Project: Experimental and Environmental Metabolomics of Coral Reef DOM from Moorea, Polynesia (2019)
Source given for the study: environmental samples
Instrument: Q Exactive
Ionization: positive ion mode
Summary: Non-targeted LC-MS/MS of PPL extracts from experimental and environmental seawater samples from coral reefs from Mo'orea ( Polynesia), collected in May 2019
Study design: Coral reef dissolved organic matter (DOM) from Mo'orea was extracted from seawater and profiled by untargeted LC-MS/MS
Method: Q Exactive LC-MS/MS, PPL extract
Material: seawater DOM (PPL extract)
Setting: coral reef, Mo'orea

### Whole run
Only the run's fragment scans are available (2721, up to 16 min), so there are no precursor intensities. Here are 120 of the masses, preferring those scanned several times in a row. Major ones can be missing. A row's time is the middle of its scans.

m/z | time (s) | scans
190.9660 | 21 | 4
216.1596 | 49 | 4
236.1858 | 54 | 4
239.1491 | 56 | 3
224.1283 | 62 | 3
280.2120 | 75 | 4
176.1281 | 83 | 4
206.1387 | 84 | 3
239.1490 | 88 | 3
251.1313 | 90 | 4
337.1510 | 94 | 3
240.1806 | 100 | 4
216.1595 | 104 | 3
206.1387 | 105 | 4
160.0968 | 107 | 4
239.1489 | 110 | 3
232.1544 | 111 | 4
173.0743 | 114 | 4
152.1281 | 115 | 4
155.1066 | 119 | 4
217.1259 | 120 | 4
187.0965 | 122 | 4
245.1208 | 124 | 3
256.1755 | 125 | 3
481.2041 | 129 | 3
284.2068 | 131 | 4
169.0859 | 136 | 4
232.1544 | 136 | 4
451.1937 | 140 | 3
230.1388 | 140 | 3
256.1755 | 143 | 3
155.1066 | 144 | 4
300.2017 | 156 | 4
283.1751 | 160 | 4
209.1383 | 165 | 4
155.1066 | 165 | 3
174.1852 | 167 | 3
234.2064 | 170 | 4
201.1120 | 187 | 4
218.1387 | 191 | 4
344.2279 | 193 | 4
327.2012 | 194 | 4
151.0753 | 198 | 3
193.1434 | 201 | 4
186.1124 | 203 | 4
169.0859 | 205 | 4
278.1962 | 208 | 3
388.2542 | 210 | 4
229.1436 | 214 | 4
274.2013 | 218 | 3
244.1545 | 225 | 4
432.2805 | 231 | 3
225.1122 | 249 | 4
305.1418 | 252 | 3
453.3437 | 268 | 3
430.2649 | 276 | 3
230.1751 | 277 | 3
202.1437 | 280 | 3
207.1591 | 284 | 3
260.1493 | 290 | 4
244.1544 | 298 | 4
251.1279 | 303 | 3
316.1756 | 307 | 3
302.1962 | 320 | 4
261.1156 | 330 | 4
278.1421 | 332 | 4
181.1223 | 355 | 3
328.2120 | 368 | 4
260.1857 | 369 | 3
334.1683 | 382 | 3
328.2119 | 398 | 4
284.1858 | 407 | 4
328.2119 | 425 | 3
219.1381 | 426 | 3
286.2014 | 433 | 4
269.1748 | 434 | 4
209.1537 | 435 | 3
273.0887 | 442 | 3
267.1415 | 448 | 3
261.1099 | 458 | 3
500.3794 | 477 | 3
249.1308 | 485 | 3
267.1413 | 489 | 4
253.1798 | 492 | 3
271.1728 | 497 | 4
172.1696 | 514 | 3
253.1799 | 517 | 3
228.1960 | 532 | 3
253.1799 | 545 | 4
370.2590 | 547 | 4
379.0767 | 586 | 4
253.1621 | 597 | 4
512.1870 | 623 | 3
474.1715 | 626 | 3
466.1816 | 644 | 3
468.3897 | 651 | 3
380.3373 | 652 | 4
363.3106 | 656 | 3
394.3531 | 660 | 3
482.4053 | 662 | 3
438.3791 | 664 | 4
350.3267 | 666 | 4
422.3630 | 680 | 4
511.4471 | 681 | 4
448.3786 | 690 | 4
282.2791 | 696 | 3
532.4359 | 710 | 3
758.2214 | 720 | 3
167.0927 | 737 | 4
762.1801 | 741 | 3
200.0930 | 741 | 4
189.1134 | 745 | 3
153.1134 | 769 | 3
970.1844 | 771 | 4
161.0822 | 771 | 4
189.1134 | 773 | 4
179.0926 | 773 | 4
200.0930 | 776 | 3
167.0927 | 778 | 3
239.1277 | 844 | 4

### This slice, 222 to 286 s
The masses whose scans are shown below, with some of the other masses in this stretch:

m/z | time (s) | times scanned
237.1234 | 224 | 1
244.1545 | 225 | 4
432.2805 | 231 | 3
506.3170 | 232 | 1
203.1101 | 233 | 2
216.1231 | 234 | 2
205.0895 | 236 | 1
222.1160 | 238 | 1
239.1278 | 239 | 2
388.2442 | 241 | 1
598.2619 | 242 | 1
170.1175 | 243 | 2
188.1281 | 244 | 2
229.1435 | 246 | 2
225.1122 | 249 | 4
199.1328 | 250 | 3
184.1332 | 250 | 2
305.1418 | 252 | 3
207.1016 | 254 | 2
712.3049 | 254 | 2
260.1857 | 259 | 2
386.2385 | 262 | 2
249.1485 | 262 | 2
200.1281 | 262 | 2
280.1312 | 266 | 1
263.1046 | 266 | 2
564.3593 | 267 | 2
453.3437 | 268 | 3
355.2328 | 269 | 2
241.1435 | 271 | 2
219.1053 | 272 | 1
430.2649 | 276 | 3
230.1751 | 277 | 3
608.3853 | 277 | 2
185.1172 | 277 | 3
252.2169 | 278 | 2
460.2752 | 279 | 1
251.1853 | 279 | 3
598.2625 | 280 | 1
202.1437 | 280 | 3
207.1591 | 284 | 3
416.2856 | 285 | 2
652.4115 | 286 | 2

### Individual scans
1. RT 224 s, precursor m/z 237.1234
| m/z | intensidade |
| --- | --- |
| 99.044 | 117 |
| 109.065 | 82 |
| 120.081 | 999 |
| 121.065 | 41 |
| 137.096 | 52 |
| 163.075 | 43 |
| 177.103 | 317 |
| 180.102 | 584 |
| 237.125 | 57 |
Likely methyl (2S)-2-[(2-aminoacetyl)amino]-3-phenylpropanoate, COC(=O)C(Cc1ccccc1)NC(=O)CN or a close isomer (C12H16N2O3, [M+H]+). Likely class: Carboxylic acids and derivatives.
Peaks: 99.044 C5H7O2+ | 109.065 C7H9O+ | 120.081 C8H10N+ | 121.065 C8H9O+ | 137.096 C9H13O+ | 163.075 C10H11O2+ | 177.103 C10H13N2O+ | 180.102 C10H14NO2+ | 237.125 C12H17N2O3+ (precursor)

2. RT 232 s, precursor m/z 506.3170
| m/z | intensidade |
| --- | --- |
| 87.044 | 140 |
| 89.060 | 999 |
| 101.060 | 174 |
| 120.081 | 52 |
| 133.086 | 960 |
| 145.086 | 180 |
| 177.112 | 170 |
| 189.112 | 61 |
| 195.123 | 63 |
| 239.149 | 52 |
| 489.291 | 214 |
Level 3: related to the [M+NH4]+ ion of dodecaethylene glycol, OCCOCCOCCOCCOCCOCCOCCOCCOCCOCCOCCOCCO, with -C3H6O (-58.0419 Da). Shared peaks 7, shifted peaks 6. Formula C21H44O12, [M+NH4]+. The link is tentative.
Peaks: 87.044 C4H7O2+ | 89.060 C4H9O2+ | 120.081 C8H10N+ | 177.112 C8H17O4+ | 489.291 C21H45O12+

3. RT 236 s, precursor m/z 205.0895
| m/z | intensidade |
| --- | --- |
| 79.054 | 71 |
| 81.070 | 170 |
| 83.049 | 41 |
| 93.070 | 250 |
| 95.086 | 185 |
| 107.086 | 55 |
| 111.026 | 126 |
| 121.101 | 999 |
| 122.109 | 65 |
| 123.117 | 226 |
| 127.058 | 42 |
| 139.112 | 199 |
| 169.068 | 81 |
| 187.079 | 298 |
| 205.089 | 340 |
Composition C9H17O3S+; not identified further.
Peaks: 79.054 C6H7+ | 81.070 C6H9+ | 83.049 C5H7O+ | 93.070 C7H9+ | 95.086 C7H11+ | 107.086 C8H11+ | 111.026 C6H7S+ | 123.117 C9H15+ | 127.058 C7H11S+ | 139.112 C9H15O+ | 169.068 C9H13OS+ | 187.079 C9H15O2S+ | 205.089 C9H17O3S+ (precursor)

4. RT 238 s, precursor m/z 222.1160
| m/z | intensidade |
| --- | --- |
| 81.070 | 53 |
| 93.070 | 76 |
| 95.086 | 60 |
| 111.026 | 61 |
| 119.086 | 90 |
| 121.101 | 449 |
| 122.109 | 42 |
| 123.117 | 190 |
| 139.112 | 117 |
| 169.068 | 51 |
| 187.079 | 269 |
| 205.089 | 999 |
Composition C9H20NO3S+; not identified further.
Peaks: 81.070 C6H9+ | 93.070 C7H9+ | 95.086 C7H11+ | 111.026 C6H7S+ | 119.086 C9H11+ | 123.117 C9H15+ | 139.112 C9H15O+ | 169.068 C9H13OS+ | 187.079 C9H15O2S+ | 205.089 C9H17O3S+

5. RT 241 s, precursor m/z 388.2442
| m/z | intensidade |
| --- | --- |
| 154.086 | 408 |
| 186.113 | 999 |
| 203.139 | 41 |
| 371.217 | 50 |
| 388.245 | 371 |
Tentative composition C18H34N3O6+.
Peaks: 154.086 C8H12NO2+ | 186.113 C9H16NO3+ | 203.139 C9H19N2O3+ | 371.217 C18H31N2O6+ | 388.245 C18H34N3O6+ (precursor)

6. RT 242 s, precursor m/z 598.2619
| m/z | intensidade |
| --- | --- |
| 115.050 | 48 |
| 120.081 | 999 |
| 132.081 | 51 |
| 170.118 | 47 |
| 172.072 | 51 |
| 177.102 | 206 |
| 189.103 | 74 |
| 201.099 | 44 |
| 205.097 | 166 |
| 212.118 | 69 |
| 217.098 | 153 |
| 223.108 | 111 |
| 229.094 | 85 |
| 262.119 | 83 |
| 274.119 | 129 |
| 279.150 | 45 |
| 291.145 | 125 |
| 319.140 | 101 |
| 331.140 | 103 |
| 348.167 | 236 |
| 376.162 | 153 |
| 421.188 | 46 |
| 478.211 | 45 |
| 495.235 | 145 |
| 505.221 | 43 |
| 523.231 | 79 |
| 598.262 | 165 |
C28H36N7O8+; most likely C28H35N7O8 as [M+H]+. No structure assigned. Likely class: Polypeptides.
Peaks: 115.050 C4H7N2O2+ | 120.081 C8H10N+ | 132.081 C9H10N+ | 170.118 C9H16NO2+ | 172.072 C6H10N3O3+ | 177.102 C10H13N2O+ | 189.103 C11H13N2O+ | 201.099 C7H13N4O3+ | 205.097 C11H13N2O2+ | 212.118 C13H14N3+ | 217.098 C12H13N2O2+ | 223.108 C11H15N2O3+ | 229.094 C8H13N4O4+ | 262.119 C13H16N3O3+ | 274.119 C14H16N3O3+ | 291.145 C14H19N4O3+ | 319.140 C15H19N4O4+ | 331.140 C16H19N4O4+ | 348.167 C16H22N5O4+ | 376.162 C17H22N5O5+ | 421.188 C23H25N4O4+ | 495.235 C25H31N6O5+ | 523.231 C26H31N6O6+ | 598.262 C28H36N7O8+ (precursor)

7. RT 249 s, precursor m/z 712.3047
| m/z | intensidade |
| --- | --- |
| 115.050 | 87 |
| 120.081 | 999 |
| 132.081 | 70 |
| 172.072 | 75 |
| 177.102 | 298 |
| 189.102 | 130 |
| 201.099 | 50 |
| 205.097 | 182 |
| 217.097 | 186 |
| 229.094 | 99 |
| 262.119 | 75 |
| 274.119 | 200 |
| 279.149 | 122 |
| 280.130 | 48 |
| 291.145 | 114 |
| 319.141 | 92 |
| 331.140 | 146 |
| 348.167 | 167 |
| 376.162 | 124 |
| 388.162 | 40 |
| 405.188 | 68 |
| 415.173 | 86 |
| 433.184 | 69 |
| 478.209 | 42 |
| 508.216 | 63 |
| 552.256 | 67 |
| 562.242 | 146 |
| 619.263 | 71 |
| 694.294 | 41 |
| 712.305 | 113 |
C32H42N9O10+; most likely C32H41N9O10 as [M+H]+. No structure assigned. Likely class: Polypeptides.
Peaks: 115.050 C4H7N2O2+ | 120.081 C8H10N+ | 132.081 C9H10N+ | 172.072 C6H10N3O3+ | 177.102 C10H13N2O+ | 189.102 C11H13N2O+ | 201.099 C7H13N4O3+ | 205.097 C11H13N2O2+ | 217.097 C12H13N2O2+ | 262.119 C13H16N3O3+ | 274.119 C14H16N3O3+ | 279.149 C18H19N2O+ | 291.145 C14H19N4O3+ | 331.140 C16H19N4O4+ | 348.167 C16H22N5O4+ | 405.188 C18H25N6O5+ | 415.173 C19H23N6O5+ | 433.184 C19H25N6O6+ | 478.209 C25H28N5O5+ | 508.216 C21H30N7O8+ | 562.242 C28H32N7O6+ | 619.263 C30H35N8O7+ | 694.294 C32H40N9O9+ | 712.305 C32H42N9O10+ (precursor)

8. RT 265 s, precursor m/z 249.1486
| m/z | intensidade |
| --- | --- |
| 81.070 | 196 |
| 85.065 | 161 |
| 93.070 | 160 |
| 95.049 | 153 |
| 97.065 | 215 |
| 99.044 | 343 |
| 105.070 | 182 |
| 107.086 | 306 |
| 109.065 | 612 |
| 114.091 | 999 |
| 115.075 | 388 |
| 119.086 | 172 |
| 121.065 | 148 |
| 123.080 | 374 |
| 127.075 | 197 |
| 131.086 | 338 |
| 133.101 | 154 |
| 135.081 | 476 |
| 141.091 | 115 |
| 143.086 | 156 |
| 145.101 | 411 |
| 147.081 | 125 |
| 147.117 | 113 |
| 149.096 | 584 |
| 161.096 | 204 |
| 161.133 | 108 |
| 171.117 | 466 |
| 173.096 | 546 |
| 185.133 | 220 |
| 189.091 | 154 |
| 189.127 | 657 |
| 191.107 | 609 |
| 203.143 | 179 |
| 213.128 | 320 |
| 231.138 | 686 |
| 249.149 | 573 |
Composition C15H21O3+; not identified further.
Peaks: 81.070 C6H9+ | 85.065 C5H9O+ | 93.070 C7H9+ | 95.049 C6H7O+ | 97.065 C6H9O+ | 99.044 C5H7O2+ | 105.070 C8H9+ | 107.086 C8H11+ | 109.065 C7H9O+ | 115.075 C6H11O2+ | 119.086 C9H11+ | 121.065 C8H9O+ | 127.075 C7H11O2+ | 131.086 C10H11+ | 135.081 C9H11O+ | 141.091 C8H13O2+ | 143.086 C11H11+ | 145.101 C11H13+ | 147.081 C10H11O+ | 147.117 C11H15+ | 149.096 C10H13O+ | 161.096 C11H13O+ | 161.133 C12H17+ | 171.117 C13H15+ | 173.096 C12H13O+ | 185.133 C14H17+ | 189.091 C12H13O2+ | 189.127 C13H17O+ | 191.107 C12H15O2+ | 203.143 C14H19O+ | 213.128 C15H17O+ | 231.138 C15H19O2+ | 249.149 C15H21O3+ (precursor)

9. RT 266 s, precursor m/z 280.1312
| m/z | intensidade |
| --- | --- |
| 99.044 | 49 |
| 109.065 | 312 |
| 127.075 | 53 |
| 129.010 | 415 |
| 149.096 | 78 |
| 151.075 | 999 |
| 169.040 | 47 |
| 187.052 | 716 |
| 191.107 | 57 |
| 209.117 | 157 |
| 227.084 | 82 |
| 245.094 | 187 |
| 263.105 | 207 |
Tentative composition C12H23ClNO4+.
Peaks: 99.044 C5H7O2+ | 109.065 C7H9O+ | 127.075 C7H11O2+ | 129.010 C6H6ClO+ | 149.096 C10H13O+ | 151.075 C9H11O2+ | 187.052 C9H12ClO2+ | 227.084 C12H16ClO2+ | 245.094 C12H18ClO3+ | 263.105 C12H20ClO4+

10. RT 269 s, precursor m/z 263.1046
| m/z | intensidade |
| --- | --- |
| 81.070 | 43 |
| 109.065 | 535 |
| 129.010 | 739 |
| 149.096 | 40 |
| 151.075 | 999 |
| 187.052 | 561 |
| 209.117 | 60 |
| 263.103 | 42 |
By mass alone: 151.075 C9H11O2+, 109.065 C7H9O+. Tentative formulas, best first: C11H20O5P+, score 0.11. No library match.

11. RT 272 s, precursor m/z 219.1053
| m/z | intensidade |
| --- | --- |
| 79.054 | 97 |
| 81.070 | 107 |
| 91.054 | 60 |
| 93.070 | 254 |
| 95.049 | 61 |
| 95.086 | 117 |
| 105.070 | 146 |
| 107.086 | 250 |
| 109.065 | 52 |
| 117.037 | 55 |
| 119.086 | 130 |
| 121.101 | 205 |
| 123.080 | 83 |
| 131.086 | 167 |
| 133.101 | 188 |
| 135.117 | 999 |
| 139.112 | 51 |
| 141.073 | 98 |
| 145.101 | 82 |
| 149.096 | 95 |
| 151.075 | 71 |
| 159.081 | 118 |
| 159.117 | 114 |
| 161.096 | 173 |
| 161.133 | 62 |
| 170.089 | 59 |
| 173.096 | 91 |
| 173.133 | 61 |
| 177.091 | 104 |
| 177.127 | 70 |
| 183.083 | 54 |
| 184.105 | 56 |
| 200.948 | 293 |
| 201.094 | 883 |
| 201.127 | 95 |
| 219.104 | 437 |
Tentative composition C10H19O3S+.
Peaks: 79.054 C6H7+ | 81.070 C6H9+ | 91.054 C7H7+ | 93.070 C7H9+ | 95.049 C6H7O+ | 95.086 C7H11+ | 105.070 C8H9+ | 107.086 C8H11+ | 109.065 C7H9O+ | 117.037 C5H9OS+ | 119.086 C9H11+ | 131.086 C10H11+ | 135.117 C10H15+ | 139.112 C9H15O+ | 141.073 C8H13S+ | 149.096 C10H13O+ | 151.075 C9H11O2+ | 183.083 C10H15OS+ | 201.094 C10H17O2S+ | 219.104 C10H19O3S+ (precursor)

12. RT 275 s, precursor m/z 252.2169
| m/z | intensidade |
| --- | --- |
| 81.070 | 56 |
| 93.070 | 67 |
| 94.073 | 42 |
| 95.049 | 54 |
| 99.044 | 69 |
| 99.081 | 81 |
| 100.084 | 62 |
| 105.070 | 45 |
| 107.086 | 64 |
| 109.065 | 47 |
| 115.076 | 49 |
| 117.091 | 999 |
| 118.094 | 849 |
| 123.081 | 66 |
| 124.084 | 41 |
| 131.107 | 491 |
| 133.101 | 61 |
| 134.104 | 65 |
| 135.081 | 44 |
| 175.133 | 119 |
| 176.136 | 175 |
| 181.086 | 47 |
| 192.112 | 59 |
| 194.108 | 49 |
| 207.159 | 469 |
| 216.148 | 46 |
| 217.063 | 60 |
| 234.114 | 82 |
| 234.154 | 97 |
C12H30NO4+; most likely C12H26O4 as [M+NH4]+. No structure assigned. Likely class: Organooxygen compounds.
Peaks: 81.070 C6H9+ | 93.070 C7H9+ | 95.049 C6H7O+ | 99.044 C5H7O2+ | 99.081 C6H11O+ | 105.070 C8H9+ | 107.086 C8H11+ | 109.065 C7H9O+ | 115.076 C6H11O2+ | 117.091 C6H13O2+ | 131.107 C7H15O2+ | 175.133 C9H19O3+ | 207.159 C10H23O4+

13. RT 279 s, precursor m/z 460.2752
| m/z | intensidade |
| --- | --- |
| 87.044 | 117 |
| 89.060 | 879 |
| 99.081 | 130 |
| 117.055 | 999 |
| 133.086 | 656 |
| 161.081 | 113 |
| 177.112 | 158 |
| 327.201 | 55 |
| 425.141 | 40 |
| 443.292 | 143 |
[M+NH4]+ of C19H38O11, probably COC(=O)COCCOCCOCCOCCOCCOCCOCCOCCO. Likely class: Carboxylic acids and derivatives.
Ranked candidates for C19H38O11 [M+NH4]+: COC(=O)COCCOCCOCCOCCOCCOCCOCCOCCO 71% | O=C(O)CCOCCOCCOCCOCCOCCOCCOCCOCCO 5% | none of these 24%
Peaks: 87.044 C4H7O2+ | 89.060 C4H9O2+ (*CCOCCO) | 99.081 C6H11O+ | 117.055 C5H9O3+ | 161.081 C7H13O4+ | 177.112 C8H17O4+ (*CCOCCOCCOCCO) | 327.201 C14H31O8+

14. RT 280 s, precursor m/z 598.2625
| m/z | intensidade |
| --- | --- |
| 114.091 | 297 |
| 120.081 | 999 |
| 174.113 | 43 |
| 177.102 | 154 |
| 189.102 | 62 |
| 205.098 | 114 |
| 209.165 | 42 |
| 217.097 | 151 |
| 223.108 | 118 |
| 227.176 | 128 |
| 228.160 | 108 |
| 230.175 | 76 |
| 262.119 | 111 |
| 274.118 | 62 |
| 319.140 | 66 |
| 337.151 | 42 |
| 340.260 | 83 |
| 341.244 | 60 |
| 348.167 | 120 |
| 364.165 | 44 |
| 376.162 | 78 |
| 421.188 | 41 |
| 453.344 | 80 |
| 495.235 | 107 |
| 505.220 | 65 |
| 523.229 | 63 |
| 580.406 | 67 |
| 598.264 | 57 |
C28H36N7O8+; most likely C28H35N7O8 as [M+H]+. No structure assigned. Likely class: Polypeptides.
Peaks: 114.091 C6H12NO+ | 120.081 C8H10N+ | 174.113 C8H16NO3+ | 177.102 C10H13N2O+ | 189.102 C11H13N2O+ | 205.098 C11H13N2O2+ | 209.165 C12H21N2O+ | 217.097 C12H13N2O2+ | 223.108 C11H15N2O3+ | 227.176 C12H23N2O2+ | 228.160 C12H22NO3+ | 230.175 C12H24NO3+ | 262.119 C13H16N3O3+ | 274.118 C14H16N3O3+ | 319.140 C15H19N4O4+ | 337.151 C15H21N4O5+ | 348.167 C16H22N5O4+ | 364.165 C21H22N3O3+ | 376.162 C17H22N5O5+ | 421.188 C23H25N4O4+ | 495.235 C25H31N6O5+ | 505.220 C26H29N6O5+ | 523.229 C26H31N6O6+ | 598.264 C28H36N7O8+ (precursor)

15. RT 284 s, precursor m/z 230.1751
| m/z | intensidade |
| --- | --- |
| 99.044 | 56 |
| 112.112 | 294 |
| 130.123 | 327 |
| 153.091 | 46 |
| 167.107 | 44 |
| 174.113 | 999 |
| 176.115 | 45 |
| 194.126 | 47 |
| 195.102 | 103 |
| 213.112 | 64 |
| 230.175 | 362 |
[M+H]+ of C12H23NO3, probably Icaridin, CCC(C)OC(=O)N1CCCCC1CCO. Likely class: Piperidines.
Ranked candidates for C12H23NO3 [M+H]+: Icaridin, CCC(C)OC(=O)N1CCCCC1CCO 78% | none of these 22%
Peaks: 99.044 C5H7O2+ | 112.112 C7H14N+ | 130.123 C7H16NO+ (*N1CCCCC1CCO) | 153.091 C9H13O2+ | 167.107 C10H15O2+ | 174.113 C8H16NO3+ (*OC(=O)N1CCCCC1CCO) | 230.175 C12H24NO3+ (precursor)

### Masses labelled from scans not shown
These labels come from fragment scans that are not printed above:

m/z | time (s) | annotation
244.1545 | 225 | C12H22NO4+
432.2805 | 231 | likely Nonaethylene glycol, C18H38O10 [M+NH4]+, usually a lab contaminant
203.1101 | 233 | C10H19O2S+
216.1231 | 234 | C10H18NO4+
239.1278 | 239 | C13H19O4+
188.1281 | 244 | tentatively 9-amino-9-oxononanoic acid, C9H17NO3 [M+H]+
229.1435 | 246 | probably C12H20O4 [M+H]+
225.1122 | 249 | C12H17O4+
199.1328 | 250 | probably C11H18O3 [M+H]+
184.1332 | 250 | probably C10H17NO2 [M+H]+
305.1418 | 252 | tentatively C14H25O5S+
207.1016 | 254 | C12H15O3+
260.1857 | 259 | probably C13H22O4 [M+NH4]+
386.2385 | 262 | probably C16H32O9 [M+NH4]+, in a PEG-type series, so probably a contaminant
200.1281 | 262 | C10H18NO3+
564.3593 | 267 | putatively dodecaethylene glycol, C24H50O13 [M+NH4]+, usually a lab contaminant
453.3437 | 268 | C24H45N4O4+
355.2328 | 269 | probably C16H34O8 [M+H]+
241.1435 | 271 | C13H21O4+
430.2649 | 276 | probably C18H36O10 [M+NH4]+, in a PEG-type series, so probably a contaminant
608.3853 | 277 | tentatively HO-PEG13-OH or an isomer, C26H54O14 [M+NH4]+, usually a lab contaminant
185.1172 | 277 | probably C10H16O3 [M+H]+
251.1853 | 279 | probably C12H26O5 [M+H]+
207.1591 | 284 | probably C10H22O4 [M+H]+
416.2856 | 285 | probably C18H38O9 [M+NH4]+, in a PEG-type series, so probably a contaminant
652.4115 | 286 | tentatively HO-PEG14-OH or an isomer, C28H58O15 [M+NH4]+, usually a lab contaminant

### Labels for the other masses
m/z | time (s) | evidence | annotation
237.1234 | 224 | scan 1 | likely methyl (2S)-2-[(2-aminoacetyl)amino]-3-phenylpropanoate or an isomer, C12H16N2O3 [M+H]+
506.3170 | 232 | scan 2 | probably C21H44O12 [M+NH4]+
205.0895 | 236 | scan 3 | C9H17O3S+
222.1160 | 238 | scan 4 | C9H20NO3S+
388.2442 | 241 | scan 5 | tentatively C18H34N3O6+
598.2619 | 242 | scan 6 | probably C28H35N7O8 [M+H]+
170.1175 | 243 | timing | probably [M+H-H2O]+ of the molecule that gives 188.1281 (tentatively 9-amino-9-oxononanoic acid)
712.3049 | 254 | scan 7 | probably C32H41N9O10 [M+H]+
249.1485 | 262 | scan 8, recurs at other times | C15H21O3+ (perhaps background, or a peak's tail)
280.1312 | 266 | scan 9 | tentatively C12H23ClNO4+
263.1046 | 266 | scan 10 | no label
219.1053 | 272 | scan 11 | tentatively C10H19O3S+
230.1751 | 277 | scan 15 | likely Icaridin, C12H23NO3 [M+H]+
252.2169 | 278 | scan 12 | probably C12H26O4 [M+NH4]+
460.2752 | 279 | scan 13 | likely COC(=O)COCCOCCOCCOCCOCCOCCOCCOCCO, C19H38O11 [M+NH4]+, usually a lab contaminant
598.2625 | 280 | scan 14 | probably C28H35N7O8 [M+H]+
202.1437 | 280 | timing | probably [M+NH4]+ of the molecule that gives 185.1172 (C10H16O3)

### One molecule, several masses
- At 244 s, 2 masses probably come from one molecule, tentatively 9-amino-9-oxononanoic acid (C9H17NO3): 188.1281 [M+H]+ and 170.1175 [M+H-H2O]+.
- At 277 s, 2 masses probably come from one molecule, C10H16O3: 185.1172 [M+H]+ and 202.1437 [M+NH4]+.